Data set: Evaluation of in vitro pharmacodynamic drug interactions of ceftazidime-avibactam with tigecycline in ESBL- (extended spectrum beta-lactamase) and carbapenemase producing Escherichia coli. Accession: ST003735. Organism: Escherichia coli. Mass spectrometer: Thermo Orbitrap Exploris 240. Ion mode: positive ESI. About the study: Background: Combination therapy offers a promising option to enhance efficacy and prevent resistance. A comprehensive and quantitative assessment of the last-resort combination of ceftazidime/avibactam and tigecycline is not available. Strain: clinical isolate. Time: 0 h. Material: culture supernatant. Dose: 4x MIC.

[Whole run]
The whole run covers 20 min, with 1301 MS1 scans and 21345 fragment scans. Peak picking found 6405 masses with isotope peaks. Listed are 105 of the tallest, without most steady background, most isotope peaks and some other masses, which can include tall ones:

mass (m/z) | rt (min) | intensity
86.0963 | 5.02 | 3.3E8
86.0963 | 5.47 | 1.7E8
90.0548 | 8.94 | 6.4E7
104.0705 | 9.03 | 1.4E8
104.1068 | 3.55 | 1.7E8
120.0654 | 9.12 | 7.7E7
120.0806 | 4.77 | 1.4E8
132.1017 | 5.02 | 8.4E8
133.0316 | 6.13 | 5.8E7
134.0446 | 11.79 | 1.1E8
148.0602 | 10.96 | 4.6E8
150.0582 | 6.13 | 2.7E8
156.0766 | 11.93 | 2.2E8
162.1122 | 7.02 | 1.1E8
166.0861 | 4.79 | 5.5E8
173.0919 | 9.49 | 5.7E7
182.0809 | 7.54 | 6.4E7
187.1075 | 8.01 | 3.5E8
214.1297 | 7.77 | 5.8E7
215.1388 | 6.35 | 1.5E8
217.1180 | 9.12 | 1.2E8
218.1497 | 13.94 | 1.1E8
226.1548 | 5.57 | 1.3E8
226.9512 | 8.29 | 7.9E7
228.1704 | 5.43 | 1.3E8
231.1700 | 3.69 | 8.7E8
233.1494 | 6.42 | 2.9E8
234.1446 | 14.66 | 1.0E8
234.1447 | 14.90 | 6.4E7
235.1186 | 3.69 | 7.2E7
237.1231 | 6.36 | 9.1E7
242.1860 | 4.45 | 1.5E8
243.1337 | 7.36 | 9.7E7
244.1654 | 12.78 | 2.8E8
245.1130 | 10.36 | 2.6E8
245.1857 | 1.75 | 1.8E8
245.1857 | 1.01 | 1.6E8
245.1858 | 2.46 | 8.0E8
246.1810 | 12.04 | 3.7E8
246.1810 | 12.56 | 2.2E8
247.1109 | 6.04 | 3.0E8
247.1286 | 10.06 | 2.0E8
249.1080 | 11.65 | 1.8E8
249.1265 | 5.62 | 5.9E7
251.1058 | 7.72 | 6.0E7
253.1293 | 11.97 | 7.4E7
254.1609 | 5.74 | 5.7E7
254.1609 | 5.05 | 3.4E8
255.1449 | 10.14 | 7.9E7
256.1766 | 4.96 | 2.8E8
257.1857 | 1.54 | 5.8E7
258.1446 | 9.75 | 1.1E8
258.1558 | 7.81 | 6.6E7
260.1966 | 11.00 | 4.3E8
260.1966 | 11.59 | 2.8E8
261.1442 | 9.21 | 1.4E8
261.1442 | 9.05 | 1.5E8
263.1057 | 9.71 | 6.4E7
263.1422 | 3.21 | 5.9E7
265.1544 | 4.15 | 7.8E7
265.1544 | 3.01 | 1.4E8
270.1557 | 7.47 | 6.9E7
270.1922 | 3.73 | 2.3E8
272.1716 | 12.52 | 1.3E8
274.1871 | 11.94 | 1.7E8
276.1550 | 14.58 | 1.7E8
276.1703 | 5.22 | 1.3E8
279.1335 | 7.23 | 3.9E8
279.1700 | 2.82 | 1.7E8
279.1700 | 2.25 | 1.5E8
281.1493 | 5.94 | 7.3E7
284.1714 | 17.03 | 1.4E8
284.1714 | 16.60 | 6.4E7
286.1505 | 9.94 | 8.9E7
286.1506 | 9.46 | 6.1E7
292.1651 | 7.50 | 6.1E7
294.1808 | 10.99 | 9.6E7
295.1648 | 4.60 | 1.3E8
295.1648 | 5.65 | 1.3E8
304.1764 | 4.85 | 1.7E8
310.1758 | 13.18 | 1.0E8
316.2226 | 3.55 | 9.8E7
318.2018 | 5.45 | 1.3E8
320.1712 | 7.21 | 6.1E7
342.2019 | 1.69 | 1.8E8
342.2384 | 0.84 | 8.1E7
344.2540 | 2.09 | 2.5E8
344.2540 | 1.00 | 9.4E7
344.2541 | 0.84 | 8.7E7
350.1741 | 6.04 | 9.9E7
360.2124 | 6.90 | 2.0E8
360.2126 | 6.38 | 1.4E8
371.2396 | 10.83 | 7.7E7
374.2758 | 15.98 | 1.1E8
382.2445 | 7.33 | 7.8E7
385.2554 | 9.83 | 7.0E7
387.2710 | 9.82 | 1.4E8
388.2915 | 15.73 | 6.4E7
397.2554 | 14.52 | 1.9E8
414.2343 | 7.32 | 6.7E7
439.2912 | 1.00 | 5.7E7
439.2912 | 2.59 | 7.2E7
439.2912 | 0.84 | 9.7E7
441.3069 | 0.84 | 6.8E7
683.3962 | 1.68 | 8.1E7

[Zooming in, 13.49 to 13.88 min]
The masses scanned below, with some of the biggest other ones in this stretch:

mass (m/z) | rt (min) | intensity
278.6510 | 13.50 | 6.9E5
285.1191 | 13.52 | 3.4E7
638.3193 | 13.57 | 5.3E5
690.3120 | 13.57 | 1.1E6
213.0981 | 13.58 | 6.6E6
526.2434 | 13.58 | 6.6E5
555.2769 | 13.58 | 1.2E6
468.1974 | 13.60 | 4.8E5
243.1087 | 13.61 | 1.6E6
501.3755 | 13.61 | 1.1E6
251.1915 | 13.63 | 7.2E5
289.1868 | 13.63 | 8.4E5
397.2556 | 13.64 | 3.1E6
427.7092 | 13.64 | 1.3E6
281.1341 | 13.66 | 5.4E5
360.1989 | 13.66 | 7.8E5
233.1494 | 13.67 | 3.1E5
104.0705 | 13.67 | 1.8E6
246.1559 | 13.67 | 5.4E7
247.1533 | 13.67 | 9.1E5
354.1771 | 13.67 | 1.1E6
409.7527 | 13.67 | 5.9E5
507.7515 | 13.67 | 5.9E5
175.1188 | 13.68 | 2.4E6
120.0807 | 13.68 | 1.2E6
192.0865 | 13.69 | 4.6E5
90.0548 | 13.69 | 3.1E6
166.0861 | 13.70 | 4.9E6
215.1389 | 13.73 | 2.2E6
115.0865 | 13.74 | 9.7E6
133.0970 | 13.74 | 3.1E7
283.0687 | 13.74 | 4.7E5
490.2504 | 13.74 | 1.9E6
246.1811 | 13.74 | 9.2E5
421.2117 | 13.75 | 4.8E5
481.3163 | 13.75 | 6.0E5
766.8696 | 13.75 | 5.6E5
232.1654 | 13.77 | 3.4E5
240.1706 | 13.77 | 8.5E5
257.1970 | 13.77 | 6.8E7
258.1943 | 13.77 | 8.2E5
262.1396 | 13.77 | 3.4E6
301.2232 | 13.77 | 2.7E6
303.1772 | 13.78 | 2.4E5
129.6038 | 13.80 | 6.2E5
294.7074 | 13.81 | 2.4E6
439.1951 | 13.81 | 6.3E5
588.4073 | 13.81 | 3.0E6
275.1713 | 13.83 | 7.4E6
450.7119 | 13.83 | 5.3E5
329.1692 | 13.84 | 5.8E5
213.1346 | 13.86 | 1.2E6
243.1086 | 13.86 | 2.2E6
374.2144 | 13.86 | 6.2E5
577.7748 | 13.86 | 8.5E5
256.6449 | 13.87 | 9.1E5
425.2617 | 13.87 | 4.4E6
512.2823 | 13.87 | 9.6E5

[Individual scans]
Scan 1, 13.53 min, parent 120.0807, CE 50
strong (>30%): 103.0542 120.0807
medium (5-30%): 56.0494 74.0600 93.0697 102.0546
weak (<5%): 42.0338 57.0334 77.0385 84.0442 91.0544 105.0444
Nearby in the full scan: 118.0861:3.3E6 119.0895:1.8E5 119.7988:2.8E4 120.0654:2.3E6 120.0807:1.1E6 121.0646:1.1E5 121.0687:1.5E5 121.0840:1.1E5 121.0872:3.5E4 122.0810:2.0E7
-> Ion formula C8H10N+; adduct and structure open. Possibly formed in the source.
Assigned peaks: 120.0807 C8H10N+ (precursor); 103.0542 C8H7+; 93.0697 C7H9+; 91.0544 C7H7+; 77.0385 C6H5+; 56.0494 C3H6N+

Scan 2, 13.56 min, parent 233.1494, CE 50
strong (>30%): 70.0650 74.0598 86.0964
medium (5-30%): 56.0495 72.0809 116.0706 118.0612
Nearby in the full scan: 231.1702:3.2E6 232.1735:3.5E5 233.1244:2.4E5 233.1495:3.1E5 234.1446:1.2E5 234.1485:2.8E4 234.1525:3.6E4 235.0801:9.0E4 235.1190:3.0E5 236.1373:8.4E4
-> Ion C10H21N2O4+, likely [M+H]+ of C10H20N2O4; structure open. Likely class: Carboxylic acids and derivatives.
Assigned peaks: 116.0706 C5H10NO2+; 86.0964 C5H12N+; 74.0598 C3H8NO+; 72.0809 C4H10N+; 70.0650 C4H8N+; 56.0495 C3H6N+

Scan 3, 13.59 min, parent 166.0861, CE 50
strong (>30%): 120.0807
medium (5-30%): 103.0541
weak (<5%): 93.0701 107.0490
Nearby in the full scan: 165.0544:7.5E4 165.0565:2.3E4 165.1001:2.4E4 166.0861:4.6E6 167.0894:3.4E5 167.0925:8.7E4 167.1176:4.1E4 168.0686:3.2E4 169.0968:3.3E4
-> [M+H]+ of Phenylalanine (C9H11NO2); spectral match. NC(Cc1ccccc1)C(=O)O.
Assigned peaks: 120.0807 C8H10N+; 107.0490 C7H7O+; 103.0541 C8H7+; 93.0701 C7H9+

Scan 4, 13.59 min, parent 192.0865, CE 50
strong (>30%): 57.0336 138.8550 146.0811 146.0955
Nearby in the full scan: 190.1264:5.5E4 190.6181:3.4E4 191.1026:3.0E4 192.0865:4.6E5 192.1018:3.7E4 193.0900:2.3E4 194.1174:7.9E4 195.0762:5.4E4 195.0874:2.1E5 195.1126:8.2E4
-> Ion formula C7H14NO5+; adduct and structure open.
Assigned peaks: 146.0811 C6H12NO3+; 57.0336 C3H5O+

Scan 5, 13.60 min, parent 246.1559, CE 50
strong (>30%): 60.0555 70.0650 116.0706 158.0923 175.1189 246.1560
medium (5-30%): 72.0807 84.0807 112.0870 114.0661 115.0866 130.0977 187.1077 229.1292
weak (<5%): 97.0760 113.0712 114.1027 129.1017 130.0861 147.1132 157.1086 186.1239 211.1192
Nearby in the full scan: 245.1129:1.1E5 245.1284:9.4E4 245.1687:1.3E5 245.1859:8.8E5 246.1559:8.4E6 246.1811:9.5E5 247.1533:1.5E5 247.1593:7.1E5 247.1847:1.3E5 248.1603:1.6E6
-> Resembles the [M+H]+ spectrum of Valylarginine (CC(C)C(N)C(=O)NC(CCCN=C(N)N)C(=O)O, m/z 274.1874); the precursor differs by -C2H4. (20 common, 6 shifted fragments) That gives C9H19N5O3 ([M+H]+). The formula is firmer than the structure.
Assigned peaks: 246.1560 C9H20N5O3+ (precursor); 229.1292 C9H17N4O3+; 211.1192 C9H15N4O2+; 187.1077 C8H15N2O3+; 186.1239 C8H16N3O2+; 175.1189 C6H15N4O2+; 158.0923 C6H12N3O2+; 157.1086 C6H13N4O+; 130.0977 C5H12N3O+; 129.1017 C6H13N2O+; 116.0706 C5H10NO2+; 115.0866 C5H11N2O+; 114.1027 C5H12N3+; 114.0661 C4H8N3O+; 113.0712 C5H9N2O+; 112.0870 C5H10N3+; 84.0807 C5H10N+; 72.0807 C4H10N+; 70.0650 C4H8N+

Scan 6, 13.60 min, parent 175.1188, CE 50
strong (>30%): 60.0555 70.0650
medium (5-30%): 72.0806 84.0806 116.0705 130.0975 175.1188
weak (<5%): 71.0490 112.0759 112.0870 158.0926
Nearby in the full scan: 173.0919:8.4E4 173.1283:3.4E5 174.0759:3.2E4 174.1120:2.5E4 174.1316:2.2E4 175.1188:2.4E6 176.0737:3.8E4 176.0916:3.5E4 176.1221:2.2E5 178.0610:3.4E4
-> C6H14N4O2, seen as [M+H]+. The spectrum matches Arginine, C(=N)(N)NCCCC(N)C(=O)O (MSI level 2). (Carboxylic acids and derivatives).
Assigned peaks: 175.1188 C6H15N4O2+ (precursor); 158.0926 C6H12N3O2+; 130.0975 C5H12N3O+; 116.0705 C5H10NO2+; 112.0870 C5H10N3+; 72.0806 C4H10N+; 71.0490 C4H7O+; 70.0650 C4H8N+

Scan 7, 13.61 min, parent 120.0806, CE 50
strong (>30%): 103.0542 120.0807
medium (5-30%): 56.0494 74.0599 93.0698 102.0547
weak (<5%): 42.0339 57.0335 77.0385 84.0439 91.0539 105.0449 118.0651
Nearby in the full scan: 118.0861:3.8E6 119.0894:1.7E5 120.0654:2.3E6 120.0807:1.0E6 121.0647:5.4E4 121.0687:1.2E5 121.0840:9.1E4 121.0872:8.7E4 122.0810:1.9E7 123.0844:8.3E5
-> Ion formula C8H10N+; adduct and structure open. Possibly formed in the source.
Assigned peaks: 120.0807 C8H10N+ (precursor); 103.0542 C8H7+; 93.0698 C7H9+; 91.0539 C7H7+; 77.0385 C6H5+; 56.0494 C3H6N+

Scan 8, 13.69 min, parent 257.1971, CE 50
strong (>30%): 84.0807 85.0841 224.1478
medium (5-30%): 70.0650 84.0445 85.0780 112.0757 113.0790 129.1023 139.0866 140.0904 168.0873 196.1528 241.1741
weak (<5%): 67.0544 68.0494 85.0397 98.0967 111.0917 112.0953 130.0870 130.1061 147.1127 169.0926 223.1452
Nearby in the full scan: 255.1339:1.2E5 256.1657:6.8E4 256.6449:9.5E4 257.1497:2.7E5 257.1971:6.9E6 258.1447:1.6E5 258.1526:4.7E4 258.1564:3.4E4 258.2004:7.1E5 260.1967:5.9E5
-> Ion formula C12H25N4O2+; adduct and structure open. Likely class: Carboxylic acids and derivatives. This scan alone may not settle the call.
Assigned peaks: 139.0866 C7H11N2O+; 129.1023 C6H13N2O+; 112.0757 C6H10NO+; 85.0397 C3H5N2O+; 84.0807 C5H10N+; 84.0445 C4H6NO+; 70.0650 C4H8N+; 68.0494 C4H6N+; 67.0544 C5H7+

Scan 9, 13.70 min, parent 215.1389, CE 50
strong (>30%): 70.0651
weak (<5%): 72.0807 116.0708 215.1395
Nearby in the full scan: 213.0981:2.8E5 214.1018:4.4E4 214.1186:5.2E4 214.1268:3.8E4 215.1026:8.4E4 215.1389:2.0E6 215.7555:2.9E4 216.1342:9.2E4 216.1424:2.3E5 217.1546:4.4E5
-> [M+H]+ of C10H18N2O3; probably H-Pro-Val-OH, CC(C)C(NC(=O)C1CCCN1)C(=O)O or a near isomer. Likely class: Carboxylic acids and derivatives.
Assigned peaks: 215.1395 C10H19N2O3+ (precursor); 70.0651 C4H8N+

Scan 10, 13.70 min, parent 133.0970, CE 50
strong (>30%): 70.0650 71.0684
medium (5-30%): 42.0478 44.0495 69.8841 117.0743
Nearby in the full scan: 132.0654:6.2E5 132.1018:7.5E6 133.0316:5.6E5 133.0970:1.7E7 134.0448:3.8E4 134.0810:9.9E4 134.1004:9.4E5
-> Ion C5H13N2O2+, likely [M+H]+ of C5H12N2O2; structure open. Some main peaks are unassigned, so the spectrum may be mixed.

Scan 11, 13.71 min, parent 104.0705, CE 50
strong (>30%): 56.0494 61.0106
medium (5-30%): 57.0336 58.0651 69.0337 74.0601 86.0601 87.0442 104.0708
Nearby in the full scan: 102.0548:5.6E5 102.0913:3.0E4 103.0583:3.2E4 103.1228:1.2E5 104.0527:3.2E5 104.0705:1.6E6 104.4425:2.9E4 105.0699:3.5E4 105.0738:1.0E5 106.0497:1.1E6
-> Ion C4H10NO2+, likely [M+H]+ of C4H9NO2; structure open.
Possible structures for C4H9NO2 [M+H]+ (probability): 0.11 (3-aminooxetan-3-yl)methanol, NC1(CO)COC1; 0.89 something else
Assigned peaks: 104.0708 C4H10NO2+ (precursor); 87.0442 C4H7O2+; 86.0601 C4H8NO+; 74.0601 C3H8NO+; 69.0337 C4H5O+; 58.0651 C3H8N+; 57.0336 C3H5O+; 56.0494 C3H6N+

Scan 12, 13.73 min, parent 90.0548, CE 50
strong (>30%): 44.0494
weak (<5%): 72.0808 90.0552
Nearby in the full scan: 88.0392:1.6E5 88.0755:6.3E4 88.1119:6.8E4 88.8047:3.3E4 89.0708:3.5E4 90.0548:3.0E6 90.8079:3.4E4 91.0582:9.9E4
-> Ion C3H8NO2+, likely [M+H]+ of C3H7NO2; structure open.
Possible structures for C3H7NO2 [M+H]+ (probability): 0.34 Alanine, CC(N)C(=O)O; 0.03 Sarcosine, CNCC(=O)O; 0.63 something else
Assigned peaks: 90.0552 C3H8NO2+ (precursor); 44.0494 C2H6N+

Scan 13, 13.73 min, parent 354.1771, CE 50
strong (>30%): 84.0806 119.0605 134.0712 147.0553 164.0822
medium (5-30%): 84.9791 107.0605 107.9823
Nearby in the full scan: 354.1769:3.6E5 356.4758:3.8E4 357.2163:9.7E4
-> Ion C15H24N5O5+, likely [M+H]+ of C15H23N5O5; structure open.
Assigned peaks: 164.0822 C8H10N3O+; 147.0553 C8H7N2O+; 134.0712 C7H8N3+; 119.0605 C7H7N2+; 107.0605 C6H7N2+; 84.0806 C5H10N+

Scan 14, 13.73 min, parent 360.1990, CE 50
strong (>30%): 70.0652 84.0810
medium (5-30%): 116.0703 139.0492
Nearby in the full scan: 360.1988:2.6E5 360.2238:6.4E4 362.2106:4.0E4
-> Ion C13H26N7O5+, likely [M+H]+ of C13H25N7O5; structure open. Likely class: Polypeptides. This scan alone may not settle the call.
Assigned peaks: 139.0492 C6H7N2O2+; 116.0703 C5H10NO2+; 84.0810 C5H10N+; 70.0652 C4H8N+

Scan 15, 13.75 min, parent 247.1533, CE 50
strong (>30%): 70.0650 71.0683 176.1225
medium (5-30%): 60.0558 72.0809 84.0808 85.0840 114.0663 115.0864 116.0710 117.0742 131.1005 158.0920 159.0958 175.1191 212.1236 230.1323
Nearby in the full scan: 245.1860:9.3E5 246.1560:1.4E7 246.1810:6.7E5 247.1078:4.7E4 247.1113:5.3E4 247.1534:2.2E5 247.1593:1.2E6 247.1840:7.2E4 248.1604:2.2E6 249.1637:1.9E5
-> Low-mass fragments fit 115.0864 C5H11N2O+, 114.0663 C4H8N3O+, 84.0808 C5H10N+, 72.0809 C4H10N+, 70.0650 C4H8N+. Commonly read as 84.0808 (lysine or pipecolate immonium), 70.0650 (proline immonium), though other structures fit. The spectrum may be mixed.

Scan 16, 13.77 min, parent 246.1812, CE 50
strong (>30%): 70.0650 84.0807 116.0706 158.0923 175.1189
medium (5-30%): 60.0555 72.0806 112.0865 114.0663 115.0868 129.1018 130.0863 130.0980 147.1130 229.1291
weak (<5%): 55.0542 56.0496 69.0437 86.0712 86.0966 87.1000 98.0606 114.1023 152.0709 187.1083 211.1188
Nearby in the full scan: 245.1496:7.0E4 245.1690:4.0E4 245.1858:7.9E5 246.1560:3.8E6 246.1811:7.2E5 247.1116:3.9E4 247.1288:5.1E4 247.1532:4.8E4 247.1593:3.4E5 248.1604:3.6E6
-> Ion C11H24N3O3+, likely [M+H]+ of C11H23N3O3; structure open. Likely class: Carboxylic acids and derivatives. The spectrum may be mixed.
Assigned peaks: 187.1083 C8H15N2O3+; 158.0923 C6H12N3O2+; 147.1130 C6H15N2O2+; 130.0980 C5H12N3O+; 130.0863 C6H12NO2+; 129.1018 C6H13N2O+; 116.0706 C5H10NO2+; 115.0868 C5H11N2O+; 114.0663 C4H8N3O+; 112.0865 C5H10N3+; 86.0966 C5H12N+; 84.0807 C5H10N+; 72.0806 C4H10N+; 70.0650 C4H8N+

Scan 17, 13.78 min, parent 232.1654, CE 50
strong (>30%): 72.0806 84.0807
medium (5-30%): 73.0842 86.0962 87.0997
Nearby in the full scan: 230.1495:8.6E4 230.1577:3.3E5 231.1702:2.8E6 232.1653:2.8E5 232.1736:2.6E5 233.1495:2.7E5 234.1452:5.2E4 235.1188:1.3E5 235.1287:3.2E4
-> Ion formula C10H22N3O3+; adduct and structure open. Likely class: Carboxylic acids and derivatives.
Assigned peaks: 86.0962 C5H12N+; 84.0807 C5H10N+; 72.0806 C4H10N+

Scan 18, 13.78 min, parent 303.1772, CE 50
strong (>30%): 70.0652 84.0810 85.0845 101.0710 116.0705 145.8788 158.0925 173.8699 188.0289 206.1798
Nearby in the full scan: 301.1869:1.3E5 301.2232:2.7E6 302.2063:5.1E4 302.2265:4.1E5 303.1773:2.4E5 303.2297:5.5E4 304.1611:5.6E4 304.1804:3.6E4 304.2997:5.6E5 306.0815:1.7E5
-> Ion formula C11H23N6O4+; adduct and structure open. This scan alone may not settle the call.
Assigned peaks: 158.0925 C6H12N3O2+; 116.0705 C5H10NO2+; 101.0710 C4H9N2O+; 84.0810 C5H10N+; 70.0652 C4H8N+

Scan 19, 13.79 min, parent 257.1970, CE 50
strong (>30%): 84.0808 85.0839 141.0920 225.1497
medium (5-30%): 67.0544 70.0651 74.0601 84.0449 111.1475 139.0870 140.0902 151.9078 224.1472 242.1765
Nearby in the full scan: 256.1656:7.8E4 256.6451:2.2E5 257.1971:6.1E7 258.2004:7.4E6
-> Ion formula C12H25N4O2+; adduct and structure open. This scan alone may not settle the call.

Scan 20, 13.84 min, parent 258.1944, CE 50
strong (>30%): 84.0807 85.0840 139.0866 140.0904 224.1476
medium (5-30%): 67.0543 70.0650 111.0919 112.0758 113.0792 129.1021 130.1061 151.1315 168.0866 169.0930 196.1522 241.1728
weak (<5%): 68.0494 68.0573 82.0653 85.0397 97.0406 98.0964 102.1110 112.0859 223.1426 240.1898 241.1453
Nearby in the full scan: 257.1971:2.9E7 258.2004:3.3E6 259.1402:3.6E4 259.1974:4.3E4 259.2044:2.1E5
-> Low-mass fragments fit 139.0866 C7H11N2O+, 111.0919 C6H11N2+, 84.0807 C5H10N+, 70.0650 C4H8N+, 67.0543 C5H7+. Commonly read as 84.0807 (lysine or pipecolate immonium), though other structures fit. The spectrum may be mixed.

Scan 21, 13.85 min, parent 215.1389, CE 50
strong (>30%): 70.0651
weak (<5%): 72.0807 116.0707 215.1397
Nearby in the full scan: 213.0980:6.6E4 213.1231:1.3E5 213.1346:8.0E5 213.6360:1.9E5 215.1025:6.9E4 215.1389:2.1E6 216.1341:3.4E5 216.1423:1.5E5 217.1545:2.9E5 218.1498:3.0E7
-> [M+H]+ of C10H18N2O3; probably H-Pro-Val-OH, CC(C)C(NC(=O)C1CCCN1)C(=O)O or a near isomer. Likely class: Carboxylic acids and derivatives.
Assigned peaks: 215.1397 C10H19N2O3+ (precursor); 70.0651 C4H8N+

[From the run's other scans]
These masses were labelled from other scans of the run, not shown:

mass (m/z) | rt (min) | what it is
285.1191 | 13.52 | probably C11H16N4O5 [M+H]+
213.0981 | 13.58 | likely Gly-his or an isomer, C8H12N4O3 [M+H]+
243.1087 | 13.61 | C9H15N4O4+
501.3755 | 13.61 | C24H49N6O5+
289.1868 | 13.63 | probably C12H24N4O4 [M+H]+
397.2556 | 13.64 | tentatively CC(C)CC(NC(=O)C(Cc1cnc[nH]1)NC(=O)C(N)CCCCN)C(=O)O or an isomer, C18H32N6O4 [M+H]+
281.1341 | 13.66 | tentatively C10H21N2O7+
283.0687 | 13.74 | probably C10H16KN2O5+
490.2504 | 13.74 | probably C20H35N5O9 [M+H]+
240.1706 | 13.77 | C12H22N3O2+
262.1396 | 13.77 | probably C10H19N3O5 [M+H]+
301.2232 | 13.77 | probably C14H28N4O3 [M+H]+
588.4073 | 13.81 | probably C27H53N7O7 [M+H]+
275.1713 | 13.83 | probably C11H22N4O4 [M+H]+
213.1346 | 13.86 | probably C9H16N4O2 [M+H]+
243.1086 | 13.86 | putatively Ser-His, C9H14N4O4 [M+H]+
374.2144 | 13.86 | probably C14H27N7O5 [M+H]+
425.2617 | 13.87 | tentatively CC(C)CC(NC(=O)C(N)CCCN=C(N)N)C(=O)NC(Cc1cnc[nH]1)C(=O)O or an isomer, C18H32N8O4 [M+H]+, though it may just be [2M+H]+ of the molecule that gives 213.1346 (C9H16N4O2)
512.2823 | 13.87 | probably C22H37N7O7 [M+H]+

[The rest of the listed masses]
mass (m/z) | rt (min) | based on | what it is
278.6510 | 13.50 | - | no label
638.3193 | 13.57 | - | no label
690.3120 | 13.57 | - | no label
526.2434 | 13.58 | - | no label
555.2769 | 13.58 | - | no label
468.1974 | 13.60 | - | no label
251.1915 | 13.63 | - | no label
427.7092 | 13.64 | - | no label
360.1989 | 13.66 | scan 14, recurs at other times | probably C13H25N7O5 [M+H]+ (perhaps background, or a peak's tail)
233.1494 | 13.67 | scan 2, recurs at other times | probably C10H20N2O4 [M+H]+ (perhaps background, or a peak's tail)
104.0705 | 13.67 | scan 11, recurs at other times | probably C4H9NO2 [M+H]+ (perhaps background, or a peak's tail)
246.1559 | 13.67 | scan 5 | probably C9H19N5O3 [M+H]+
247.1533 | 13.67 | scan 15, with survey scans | probably an isotope peak of 246.1559
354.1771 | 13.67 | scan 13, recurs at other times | probably C15H23N5O5 [M+H]+ (perhaps background, or a peak's tail)
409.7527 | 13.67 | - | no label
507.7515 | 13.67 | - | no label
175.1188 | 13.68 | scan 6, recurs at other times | putatively Arginine, C6H14N4O2 [M+H]+ (perhaps background, or a peak's tail)
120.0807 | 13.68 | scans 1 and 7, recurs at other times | C8H10N+ (perhaps background, or a peak's tail)
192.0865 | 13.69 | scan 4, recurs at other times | C7H14NO5+ (perhaps background, or a peak's tail)
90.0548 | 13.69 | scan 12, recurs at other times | probably C3H7NO2 [M+H]+ (perhaps background, or a peak's tail)
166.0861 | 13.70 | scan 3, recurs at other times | putatively Phenylalanine, C9H11NO2 [M+H]+ (perhaps background, or a peak's tail)
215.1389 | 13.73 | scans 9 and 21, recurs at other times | likely H-Pro-Val-OH or an isomer, C10H18N2O3 [M+H]+ (perhaps background, or a peak's tail)
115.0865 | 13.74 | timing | probably [M+H-H2O]+ of the molecule that gives 133.0970 (C5H12N2O2)
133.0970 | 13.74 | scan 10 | probably C5H12N2O2 [M+H]+ (the spectrum may be mixed)
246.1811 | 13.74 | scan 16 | probably C11H23N3O3 [M+H]+ (the spectrum may be mixed)
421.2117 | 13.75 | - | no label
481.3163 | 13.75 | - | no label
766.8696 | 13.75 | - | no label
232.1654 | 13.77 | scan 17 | C10H22N3O3+
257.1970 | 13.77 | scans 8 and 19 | probably C12H25N4O2+
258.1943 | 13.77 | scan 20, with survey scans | probably an isotope peak of 257.1970
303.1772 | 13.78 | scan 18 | probably C11H23N6O4+
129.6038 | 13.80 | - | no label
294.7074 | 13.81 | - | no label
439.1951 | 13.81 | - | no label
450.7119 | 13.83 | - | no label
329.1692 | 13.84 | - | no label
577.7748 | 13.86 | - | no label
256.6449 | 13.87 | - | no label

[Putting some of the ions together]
- At 13.74 min, 2 masses probably come from one molecule, C5H12N2O2: 133.0970 [M+H]+ and 115.0865 [M+H-H2O]+.